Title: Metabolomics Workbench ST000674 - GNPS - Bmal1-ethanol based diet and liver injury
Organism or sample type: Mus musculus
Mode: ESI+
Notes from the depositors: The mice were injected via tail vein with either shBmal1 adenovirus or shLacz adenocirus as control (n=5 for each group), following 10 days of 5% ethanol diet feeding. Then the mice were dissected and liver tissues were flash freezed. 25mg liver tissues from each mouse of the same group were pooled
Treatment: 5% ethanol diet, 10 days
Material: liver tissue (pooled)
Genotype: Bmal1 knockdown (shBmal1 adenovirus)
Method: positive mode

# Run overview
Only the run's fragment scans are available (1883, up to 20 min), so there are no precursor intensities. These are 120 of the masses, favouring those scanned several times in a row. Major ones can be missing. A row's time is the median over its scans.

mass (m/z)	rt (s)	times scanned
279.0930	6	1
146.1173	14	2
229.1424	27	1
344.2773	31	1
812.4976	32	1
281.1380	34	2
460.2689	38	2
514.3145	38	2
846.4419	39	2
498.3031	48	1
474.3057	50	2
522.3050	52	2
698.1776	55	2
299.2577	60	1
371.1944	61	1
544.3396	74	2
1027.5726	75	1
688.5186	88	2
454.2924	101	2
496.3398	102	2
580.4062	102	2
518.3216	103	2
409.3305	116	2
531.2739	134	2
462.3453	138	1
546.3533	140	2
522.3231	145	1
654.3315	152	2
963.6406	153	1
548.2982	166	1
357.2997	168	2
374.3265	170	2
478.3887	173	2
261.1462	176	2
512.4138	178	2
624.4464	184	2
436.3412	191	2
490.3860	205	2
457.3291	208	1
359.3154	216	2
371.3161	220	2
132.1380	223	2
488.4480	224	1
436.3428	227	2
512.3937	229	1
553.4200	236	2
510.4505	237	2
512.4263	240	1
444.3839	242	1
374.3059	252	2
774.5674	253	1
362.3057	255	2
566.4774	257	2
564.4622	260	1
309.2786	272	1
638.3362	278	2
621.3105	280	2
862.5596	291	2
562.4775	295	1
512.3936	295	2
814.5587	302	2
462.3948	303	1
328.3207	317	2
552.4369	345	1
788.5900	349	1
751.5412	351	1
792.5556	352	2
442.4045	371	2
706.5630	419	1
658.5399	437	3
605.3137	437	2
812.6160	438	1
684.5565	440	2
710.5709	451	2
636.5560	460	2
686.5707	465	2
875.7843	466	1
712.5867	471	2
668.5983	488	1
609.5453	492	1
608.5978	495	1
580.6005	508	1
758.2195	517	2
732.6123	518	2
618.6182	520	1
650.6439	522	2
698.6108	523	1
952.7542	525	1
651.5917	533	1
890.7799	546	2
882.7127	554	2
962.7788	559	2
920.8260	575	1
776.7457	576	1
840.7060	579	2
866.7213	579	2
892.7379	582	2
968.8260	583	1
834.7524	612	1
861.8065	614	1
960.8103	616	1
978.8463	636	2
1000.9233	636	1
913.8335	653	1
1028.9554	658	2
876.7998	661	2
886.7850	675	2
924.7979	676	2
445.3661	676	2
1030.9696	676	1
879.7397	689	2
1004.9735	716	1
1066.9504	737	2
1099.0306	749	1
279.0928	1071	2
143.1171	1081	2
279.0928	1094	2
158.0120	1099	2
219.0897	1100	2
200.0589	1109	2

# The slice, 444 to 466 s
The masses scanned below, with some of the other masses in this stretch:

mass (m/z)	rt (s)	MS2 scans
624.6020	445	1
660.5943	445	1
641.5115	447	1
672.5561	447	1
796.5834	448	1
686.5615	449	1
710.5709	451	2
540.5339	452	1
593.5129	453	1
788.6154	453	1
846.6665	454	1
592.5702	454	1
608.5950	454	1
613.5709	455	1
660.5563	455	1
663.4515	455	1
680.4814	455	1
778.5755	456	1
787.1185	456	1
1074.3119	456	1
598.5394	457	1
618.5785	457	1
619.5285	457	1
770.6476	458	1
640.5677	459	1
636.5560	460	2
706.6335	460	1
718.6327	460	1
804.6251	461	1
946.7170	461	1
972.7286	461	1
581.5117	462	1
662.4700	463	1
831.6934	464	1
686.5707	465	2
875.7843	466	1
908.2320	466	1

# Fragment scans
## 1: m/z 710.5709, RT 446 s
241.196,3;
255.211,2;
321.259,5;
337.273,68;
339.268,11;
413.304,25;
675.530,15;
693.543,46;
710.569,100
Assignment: Lipid: DG 18:2_24:6 (C45H72O5, [M+NH4]+).
Assigned peaks:
  m/z 241.196 C18H25+
  m/z 321.259 C24H33+
  m/z 337.273 C21H37O3+
  m/z 339.268 C24H35O+
  m/z 413.304 C27H41O3+
  m/z 693.543 C45H73O5+ (NH3 lost)
  m/z 710.569 C45H76NO5+ (precursor)

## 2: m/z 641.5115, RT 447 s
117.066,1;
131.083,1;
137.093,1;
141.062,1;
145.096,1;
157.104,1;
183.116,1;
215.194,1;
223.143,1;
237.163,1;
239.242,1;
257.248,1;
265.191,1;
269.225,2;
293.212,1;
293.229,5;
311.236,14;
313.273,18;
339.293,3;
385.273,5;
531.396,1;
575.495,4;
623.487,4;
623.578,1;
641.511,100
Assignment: Tentative composition C41H69O5+.
Assigned peaks:
  m/z 237.163 C18H21+
  m/z 269.225 C20H29+
  m/z 293.212 C18H29O3+
  m/z 311.236 C22H31O+
  m/z 313.273 C19H37O3+
  m/z 385.273 C25H37O3+
  m/z 641.511 C41H69O5+ (precursor)

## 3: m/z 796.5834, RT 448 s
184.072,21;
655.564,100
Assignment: Ion formula C45H83NO8P+; adduct and structure open. Confidence 0.94.
Assigned peaks:
  m/z 655.564 C43H75O4+

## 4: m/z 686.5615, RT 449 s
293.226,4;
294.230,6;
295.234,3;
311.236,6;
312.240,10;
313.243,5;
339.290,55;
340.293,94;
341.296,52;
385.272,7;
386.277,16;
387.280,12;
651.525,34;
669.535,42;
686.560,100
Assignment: Precursor loses NH3 to 669.535, H2O + NH3 to 651.525.

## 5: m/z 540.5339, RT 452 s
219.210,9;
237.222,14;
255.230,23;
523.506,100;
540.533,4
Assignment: C34H70NO3+; most likely C34H66O3 as [M+NH4]+. No structure assigned. Confidence 0.92.
Assigned peaks:
  m/z 219.210 C16H27+
  m/z 237.222 C16H29O+
  m/z 523.506 C34H67O3+ (NH3 lost)
  m/z 540.533 C34H70NO3+ (precursor)
Ranked candidates for C34H66O3 [M+NH4]+:
  18-hydroxyoctadecyl (Z)-hexadec-9-enoate, CCCCCCC=CCCCCCCCC(=O)OCCCCCCCCCCCCCCCCCCO (0.22)
  CCCCCCCCC=CCCCCCCCCOC(=O)CCCCCCCCCCCCCCCO (in silico) (0.13)
  not listed (0.65)

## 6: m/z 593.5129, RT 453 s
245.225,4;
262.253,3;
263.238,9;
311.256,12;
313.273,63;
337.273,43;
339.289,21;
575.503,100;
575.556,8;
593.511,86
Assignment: C37H69O5+; most likely C37H68O5 as [M+H]+. No structure assigned. Confidence 0.99. Likely class: Glycerolipids.
Assigned peaks:
  m/z 263.238 C18H31O+
  m/z 313.273 C19H37O3+
  m/z 337.273 C21H37O3+
  m/z 339.289 C21H39O3+
  m/z 575.503 C37H67O4+ (H2O lost)
  m/z 593.511 C37H69O5+ (precursor)

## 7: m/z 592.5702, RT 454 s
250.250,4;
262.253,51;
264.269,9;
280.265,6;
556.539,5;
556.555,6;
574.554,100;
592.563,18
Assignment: Tentatively the lipid Cer 38:2;O2 (C38H73NO3, [M+H]+). Confidence 0.59.
Assigned peaks:
  m/z 262.253 C18H32N+
  m/z 264.269 C18H34N+
  m/z 280.265 C18H34NO+
  m/z 574.554 C38H72NO2+ (H2O lost)
  m/z 592.563 C38H74NO3+ (precursor)

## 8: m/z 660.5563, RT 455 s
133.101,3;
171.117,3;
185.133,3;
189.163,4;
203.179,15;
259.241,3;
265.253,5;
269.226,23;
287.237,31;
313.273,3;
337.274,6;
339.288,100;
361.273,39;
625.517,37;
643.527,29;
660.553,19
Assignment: Level 3: DG 18:1_20:4 | C41H70O5 | [M+NH4]+.
Assigned peaks:
  m/z 203.179 C15H23+
  m/z 265.253 C18H33O+
  m/z 269.226 C20H29+
  m/z 287.237 C20H31O+
  m/z 337.274 C21H37O3+
  m/z 339.288 C21H39O3+
  m/z 361.273 C23H37O3+
  m/z 625.517 C41H69O4+ (H2O + NH3 lost)
  m/z 643.527 C41H71O5+ (NH3 lost)
  m/z 660.553 C41H74NO5+ (precursor)

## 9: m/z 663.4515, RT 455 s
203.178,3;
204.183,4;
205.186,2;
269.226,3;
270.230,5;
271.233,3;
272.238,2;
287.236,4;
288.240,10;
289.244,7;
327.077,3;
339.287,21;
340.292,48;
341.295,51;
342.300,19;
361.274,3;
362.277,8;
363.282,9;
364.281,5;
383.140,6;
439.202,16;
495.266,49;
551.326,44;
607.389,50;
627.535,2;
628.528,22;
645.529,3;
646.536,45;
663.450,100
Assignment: Tentatively Tris(2,4-di-tert-butylphenyl)phosphate, CC(C)(C)c1ccc(OP(=O)(Oc2ccc(C(C)(C)C)cc2C(C)(C)C)Oc2ccc(C(C)(C)C)cc2C(C)(C)C)c(C(C)(C)C)c1 or a related isomer (C42H63O4P, [M+H]+). Confidence 0.59. Likely class: Organic phosphoric acids and derivatives.
Assigned peaks:
  m/z 203.178 C15H23+
  m/z 269.226 C20H29+
  m/z 287.236 C20H31O+
  m/z 327.077 C18H16O4P+
  m/z 383.140 C22H24O4P+
  m/z 439.202 C26H32O4P+
  m/z 495.266 C30H40O4P+
  m/z 551.326 C34H48O4P+
  m/z 607.389 C38H56O4P+ (C4H8 lost)
  m/z 663.450 C42H64O4P+ (precursor)
Ranked candidates for C42H63O4P [M+H]+:
  Tris(2,4-di-tert-butylphenyl)phosphate, CC(C)(C)c1ccc(OP(=O)(Oc2ccc(C(C)(C)C)cc2C(C)(C)C)Oc2ccc(C(C)(C)C)cc2C(C)(C)C)c(C(C)(C)C)c1 (0.45)
  not listed (0.55)

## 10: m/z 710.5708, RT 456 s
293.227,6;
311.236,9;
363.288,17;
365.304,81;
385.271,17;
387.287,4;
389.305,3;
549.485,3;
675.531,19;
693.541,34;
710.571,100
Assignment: [M+NH4]+ of DG 20:2_22:6, C45H72O5 (rule-based lipid annotation).
Assigned peaks:
  m/z 293.227 C22H29+
  m/z 311.236 C22H31O+
  m/z 363.288 C23H39O3+
  m/z 365.304 C23H41O3+
  m/z 675.531 C45H71O4+ (H2O + NH3 lost)
  m/z 710.571 C45H76NO5+ (precursor)

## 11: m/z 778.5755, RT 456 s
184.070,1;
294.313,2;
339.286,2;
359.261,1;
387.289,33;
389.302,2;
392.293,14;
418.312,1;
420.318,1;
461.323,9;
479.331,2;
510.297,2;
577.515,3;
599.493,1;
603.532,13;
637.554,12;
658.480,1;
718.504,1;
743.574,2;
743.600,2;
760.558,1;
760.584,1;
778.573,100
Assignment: Tentatively the lipid PE O-40:6 (C45H80NO7P, [M+H]+). Confidence 0.52.
Assigned peaks:
  m/z 387.289 C25H39O3+
  m/z 392.293 C20H43NO4P+
  m/z 418.312 C29H40NO+
  m/z 479.331 C28H48O4P+
  m/z 510.297 C27H45NO6P+
  m/z 603.532 C39H71O4+
  m/z 778.573 C45H81NO7P+ (precursor)

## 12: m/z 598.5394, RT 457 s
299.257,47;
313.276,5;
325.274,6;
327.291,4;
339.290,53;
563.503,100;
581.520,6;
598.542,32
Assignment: Lipid: DG 15:0_18:1 (C36H68O5, [M+NH4]+).
Assigned peaks:
  m/z 299.257 C18H35O3+
  m/z 313.276 C19H37O3+
  m/z 325.274 C20H37O3+
  m/z 327.291 C20H39O3+
  m/z 339.290 C21H39O3+
  m/z 563.503 C36H67O4+ (H2O + NH3 lost)
  m/z 598.542 C36H72NO5+ (precursor)

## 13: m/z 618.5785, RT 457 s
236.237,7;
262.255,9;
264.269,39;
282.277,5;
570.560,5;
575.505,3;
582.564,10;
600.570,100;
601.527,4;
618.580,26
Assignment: [M+H]+ of Cer 18:1;O2/22:2, C40H75NO3 (rule-based lipid annotation).
Assigned peaks:
  m/z 236.237 C16H30N+
  m/z 264.269 C18H34N+
  m/z 570.560 C39H72NO+ (CH4O2 lost)
  m/z 582.564 C40H72NO+ (2 H2O lost)
  m/z 600.570 C40H74NO2+ (H2O lost)
  m/z 618.580 C40H76NO3+ (precursor)

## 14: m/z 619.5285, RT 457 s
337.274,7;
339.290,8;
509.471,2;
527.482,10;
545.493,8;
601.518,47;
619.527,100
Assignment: Ion formula C39H71O5+; adduct and structure open. Confidence 1.00. Likely class: Glycerolipids.
Assigned peaks:
  m/z 337.274 C21H37O3+
  m/z 339.290 C21H39O3+
  m/z 509.471 C36H61O+
  m/z 527.482 C36H63O2+ (C3H8O3 lost)
  m/z 545.493 C36H65O3+ (C3H6O2 lost)
  m/z 601.518 C39H69O4+ (H2O lost)
  m/z 619.527 C39H71O5+ (precursor)

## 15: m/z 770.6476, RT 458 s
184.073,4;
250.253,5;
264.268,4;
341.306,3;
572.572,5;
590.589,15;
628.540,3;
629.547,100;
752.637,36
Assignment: Ion formula C45H88NO8+; adduct and structure open.

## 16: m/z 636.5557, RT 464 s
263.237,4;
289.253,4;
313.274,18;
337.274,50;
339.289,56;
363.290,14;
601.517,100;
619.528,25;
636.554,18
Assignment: Lipid: DG 18:1_18:2 (C39H70O5, [M+NH4]+).
Assigned peaks:
  m/z 263.237 C18H31O+
  m/z 289.253 C20H33O+
  m/z 313.274 C19H37O3+
  m/z 337.274 C21H37O3+
  m/z 339.289 C21H39O3+
  m/z 363.290 C23H39O3+
  m/z 601.517 C39H69O4+ (H2O + NH3 lost)
  m/z 619.528 C39H71O5+ (NH3 lost)
  m/z 636.554 C39H74NO5+ (precursor)

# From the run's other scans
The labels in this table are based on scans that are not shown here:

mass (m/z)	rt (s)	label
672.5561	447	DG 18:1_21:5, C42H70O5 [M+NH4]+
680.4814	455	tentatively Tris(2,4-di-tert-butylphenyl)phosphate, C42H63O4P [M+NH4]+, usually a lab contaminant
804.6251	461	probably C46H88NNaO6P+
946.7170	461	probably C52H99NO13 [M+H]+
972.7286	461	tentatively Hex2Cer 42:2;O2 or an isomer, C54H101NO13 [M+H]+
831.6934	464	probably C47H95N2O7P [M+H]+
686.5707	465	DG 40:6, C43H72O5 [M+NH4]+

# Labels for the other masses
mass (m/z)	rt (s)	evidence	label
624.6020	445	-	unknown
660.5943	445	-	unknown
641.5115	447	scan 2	tentatively C41H69O5+
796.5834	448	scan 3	C45H83NO8P+
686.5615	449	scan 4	unknown
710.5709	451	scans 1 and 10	DG 18:2_24:6, C45H72O5 [M+NH4]+
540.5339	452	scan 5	probably C34H66O3 [M+NH4]+
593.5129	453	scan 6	probably C37H68O5 [M+H]+
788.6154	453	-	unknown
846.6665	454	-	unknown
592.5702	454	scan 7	tentatively Cer 38:2;O2, C38H73NO3 [M+H]+
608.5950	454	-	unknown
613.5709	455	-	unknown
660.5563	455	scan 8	DG 18:1_20:4, C41H70O5 [M+NH4]+
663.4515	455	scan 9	tentatively Tris(2,4-di-tert-butylphenyl)phosphate or an isomer, C42H63O4P [M+H]+, usually a lab contaminant
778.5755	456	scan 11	tentatively PE O-40:6, C45H80NO7P [M+H]+
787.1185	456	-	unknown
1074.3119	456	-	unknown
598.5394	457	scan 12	DG 15:0_18:1, C36H68O5 [M+NH4]+
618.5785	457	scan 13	Cer 18:1;O2/22:2, C40H75NO3 [M+H]+
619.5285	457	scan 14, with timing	probably [M+H]+ of the molecule that gives 636.5560 (DG 18:1_18:2)
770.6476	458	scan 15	probably C45H88NO8+
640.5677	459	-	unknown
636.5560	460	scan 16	DG 18:1_18:2, C39H70O5 [M+NH4]+
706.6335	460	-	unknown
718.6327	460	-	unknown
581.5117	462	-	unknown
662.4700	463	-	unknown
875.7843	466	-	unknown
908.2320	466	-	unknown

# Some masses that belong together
- At 460 s, 2 masses probably come from one molecule, DG 18:1_18:2 (C39H70O5): 636.5560 [M+NH4]+ and 619.5285 [M+H]+.